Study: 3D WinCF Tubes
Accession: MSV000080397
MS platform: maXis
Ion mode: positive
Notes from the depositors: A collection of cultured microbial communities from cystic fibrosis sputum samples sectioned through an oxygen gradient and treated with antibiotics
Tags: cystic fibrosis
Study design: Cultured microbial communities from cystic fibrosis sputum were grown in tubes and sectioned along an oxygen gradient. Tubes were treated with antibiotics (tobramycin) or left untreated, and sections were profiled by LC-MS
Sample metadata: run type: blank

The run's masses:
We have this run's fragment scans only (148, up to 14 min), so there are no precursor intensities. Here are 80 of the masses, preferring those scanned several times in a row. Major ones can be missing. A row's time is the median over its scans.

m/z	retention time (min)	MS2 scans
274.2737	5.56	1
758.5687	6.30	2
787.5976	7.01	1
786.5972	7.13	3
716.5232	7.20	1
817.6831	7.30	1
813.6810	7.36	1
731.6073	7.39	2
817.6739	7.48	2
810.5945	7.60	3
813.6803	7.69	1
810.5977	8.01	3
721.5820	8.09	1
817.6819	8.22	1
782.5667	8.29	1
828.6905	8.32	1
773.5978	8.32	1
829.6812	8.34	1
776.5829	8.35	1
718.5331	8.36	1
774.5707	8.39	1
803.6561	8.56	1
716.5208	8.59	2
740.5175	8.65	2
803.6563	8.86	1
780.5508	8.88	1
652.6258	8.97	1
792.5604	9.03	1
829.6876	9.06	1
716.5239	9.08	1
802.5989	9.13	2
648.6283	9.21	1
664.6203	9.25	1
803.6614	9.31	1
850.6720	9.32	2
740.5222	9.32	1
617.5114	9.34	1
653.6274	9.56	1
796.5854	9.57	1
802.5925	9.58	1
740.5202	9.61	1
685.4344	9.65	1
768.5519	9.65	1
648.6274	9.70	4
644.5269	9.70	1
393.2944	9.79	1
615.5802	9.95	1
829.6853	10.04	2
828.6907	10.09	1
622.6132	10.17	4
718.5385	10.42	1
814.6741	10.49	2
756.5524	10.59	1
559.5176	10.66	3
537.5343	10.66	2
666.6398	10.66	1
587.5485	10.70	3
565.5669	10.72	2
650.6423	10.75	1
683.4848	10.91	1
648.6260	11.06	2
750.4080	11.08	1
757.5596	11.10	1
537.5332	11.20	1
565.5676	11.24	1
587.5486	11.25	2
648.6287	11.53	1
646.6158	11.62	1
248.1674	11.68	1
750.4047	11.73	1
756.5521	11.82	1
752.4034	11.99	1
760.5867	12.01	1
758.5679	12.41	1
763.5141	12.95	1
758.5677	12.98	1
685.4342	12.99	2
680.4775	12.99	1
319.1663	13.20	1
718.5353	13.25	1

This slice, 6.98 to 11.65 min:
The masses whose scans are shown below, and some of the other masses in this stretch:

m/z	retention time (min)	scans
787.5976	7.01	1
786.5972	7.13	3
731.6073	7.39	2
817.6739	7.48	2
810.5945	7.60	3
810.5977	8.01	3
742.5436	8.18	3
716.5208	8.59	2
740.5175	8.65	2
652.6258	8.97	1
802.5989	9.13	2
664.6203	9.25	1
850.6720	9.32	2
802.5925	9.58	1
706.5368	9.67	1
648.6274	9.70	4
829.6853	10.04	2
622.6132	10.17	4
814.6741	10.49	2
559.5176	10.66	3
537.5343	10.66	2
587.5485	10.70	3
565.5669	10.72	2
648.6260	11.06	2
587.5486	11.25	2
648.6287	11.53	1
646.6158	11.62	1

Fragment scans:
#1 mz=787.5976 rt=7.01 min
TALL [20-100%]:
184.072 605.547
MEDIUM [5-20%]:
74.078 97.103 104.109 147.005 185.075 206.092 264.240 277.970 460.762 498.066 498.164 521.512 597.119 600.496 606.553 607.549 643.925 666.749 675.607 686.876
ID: Tentative composition C43H84N2O8P+.
Assigned peaks:
- 206.092 = C8H17NO3P+

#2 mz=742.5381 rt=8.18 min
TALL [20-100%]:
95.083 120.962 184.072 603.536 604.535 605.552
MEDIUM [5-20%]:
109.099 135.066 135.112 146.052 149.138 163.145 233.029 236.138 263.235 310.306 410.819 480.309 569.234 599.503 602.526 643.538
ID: Ion formula C41H77NO8P+; adduct and structure open.
Assigned peaks:
- 263.235 = C18H31O+
- 480.309 = C23H47NO7P+
- 599.503 = C39H67O4+
- 602.526 = C35H73NO4P+
- 603.536 = C39H71O4+
- 605.552 = C39H73O4+
- 643.538 = C38H76O5P+

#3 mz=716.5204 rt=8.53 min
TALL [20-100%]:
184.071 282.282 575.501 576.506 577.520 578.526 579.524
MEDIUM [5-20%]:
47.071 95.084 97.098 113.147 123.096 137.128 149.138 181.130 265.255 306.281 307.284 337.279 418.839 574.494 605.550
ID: Ion formula C39H75NO8P+; adduct and structure open.

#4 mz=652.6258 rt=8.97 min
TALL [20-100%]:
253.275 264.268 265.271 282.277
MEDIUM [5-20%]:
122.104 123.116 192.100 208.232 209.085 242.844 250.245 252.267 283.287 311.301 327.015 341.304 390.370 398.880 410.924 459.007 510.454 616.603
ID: Probably Cer 41:1;O3, C41H81NO4, as [M+H]+.
Assigned peaks:
- 123.116 = C9H15+
- 252.267 = C17H34N+
- 264.268 = C18H34N+
- 282.277 = C18H36NO+
- 341.304 = C21H41O3+
- 510.454 = C31H60NO4+
- 616.603 = C41H78NO2+

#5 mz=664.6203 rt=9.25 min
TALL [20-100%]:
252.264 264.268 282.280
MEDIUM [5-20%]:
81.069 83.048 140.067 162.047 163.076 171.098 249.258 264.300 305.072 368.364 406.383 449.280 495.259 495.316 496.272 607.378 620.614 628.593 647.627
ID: Probably Cer 42:2;O3, C42H81NO4, as [M+H]+.
Assigned peaks:
- 81.069 = C6H9+
- 83.048 = C5H7O+
- 249.258 = C18H33+
- 264.268 = C18H34N+
- 282.280 = C18H36NO+

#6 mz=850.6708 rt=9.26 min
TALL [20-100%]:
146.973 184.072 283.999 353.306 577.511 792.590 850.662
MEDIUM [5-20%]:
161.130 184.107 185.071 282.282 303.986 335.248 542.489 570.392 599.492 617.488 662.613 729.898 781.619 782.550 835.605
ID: Lipid: PC O-42:5 (C50H92NO7P, [M+H]+).
Assigned peaks:
- 353.306 = C22H41O3+
- 542.489 = C36H64NO2+
- 570.392 = C31H57NO6P+
- 617.488 = C35H70O6P+
- 662.613 = C39H85NO4P+
- 792.590 = C46H83NO7P+
- 850.662 = C50H93NO7P+ (precursor)

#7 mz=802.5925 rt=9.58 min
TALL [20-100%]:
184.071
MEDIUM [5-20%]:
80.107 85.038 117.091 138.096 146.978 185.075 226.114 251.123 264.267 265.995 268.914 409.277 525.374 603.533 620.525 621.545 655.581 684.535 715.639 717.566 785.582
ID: Tentatively the lipid PC 36:2;O (C44H84NO9P, [M+H]+).
Assigned peaks:
- 117.091 = C6H13O2+
- 264.267 = C18H34N+
- 603.533 = C39H71O4+

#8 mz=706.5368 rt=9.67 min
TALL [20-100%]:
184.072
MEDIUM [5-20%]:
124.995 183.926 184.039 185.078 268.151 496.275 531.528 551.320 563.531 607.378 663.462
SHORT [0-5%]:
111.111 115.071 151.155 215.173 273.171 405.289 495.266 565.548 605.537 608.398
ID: PC 30:0, C38H76NO8P, [M+H]+; phosphatidylcholine by its class-specific fragments. Only the total of carbons and double bonds is known.
Assigned peaks:
- 184.039 = C11H6NO2+

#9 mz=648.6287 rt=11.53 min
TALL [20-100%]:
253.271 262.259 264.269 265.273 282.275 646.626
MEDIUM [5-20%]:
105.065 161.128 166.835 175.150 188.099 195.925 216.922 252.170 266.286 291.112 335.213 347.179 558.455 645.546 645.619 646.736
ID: Probably Cer 42:2;O2, C42H81NO3, as [M+H]+. Much of the strong signal is not assigned to this ion.

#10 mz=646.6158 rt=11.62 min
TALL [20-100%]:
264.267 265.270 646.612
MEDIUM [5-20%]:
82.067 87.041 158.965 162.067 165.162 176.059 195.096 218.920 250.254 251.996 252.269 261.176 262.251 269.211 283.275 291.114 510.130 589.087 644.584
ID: [M+H]+ of Cer 18:1;O2/24:2, C42H79NO3 (rule-based lipid annotation).
Assigned peaks:
- 165.162 = C12H21+
- 250.254 = C17H32N+
- 252.269 = C17H34N+
- 262.251 = C18H32N+
- 264.267 = C18H34N+
- 269.211 = C16H29O3+
- 646.612 = C42H80NO3+ (precursor)

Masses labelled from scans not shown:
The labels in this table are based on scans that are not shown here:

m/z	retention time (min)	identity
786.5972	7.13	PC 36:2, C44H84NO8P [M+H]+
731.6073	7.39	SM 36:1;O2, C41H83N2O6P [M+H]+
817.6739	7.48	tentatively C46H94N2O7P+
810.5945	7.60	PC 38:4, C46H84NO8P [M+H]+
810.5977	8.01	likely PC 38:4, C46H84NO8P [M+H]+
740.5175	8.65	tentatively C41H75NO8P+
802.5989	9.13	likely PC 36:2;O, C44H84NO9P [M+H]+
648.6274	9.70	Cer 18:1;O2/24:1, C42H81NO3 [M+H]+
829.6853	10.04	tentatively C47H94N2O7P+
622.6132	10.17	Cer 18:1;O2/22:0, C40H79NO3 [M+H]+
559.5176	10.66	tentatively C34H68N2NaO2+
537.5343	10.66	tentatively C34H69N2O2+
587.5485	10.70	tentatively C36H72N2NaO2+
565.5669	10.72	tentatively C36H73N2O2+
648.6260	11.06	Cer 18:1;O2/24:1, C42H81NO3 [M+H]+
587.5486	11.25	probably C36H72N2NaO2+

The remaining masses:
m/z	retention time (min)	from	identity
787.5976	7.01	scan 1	tentatively C43H84N2O8P+
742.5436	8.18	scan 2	C41H77NO8P+
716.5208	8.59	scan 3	probably C39H75NO8P+
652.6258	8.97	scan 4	likely Cer 41:1;O3, C41H81NO4 [M+H]+
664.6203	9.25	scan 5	likely Cer 42:2;O3, C42H81NO4 [M+H]+
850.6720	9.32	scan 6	PC O-42:5, C50H92NO7P [M+H]+
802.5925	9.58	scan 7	tentatively PC 36:2;O, C44H84NO9P [M+H]+
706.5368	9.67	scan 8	PC 30:0, C38H76NO8P [M+H]+
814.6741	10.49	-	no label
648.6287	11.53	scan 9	likely Cer 42:2;O2, C42H81NO3 [M+H]+ (the spectrum may be mixed)
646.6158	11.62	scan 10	Cer 18:1;O2/24:2, C42H79NO3 [M+H]+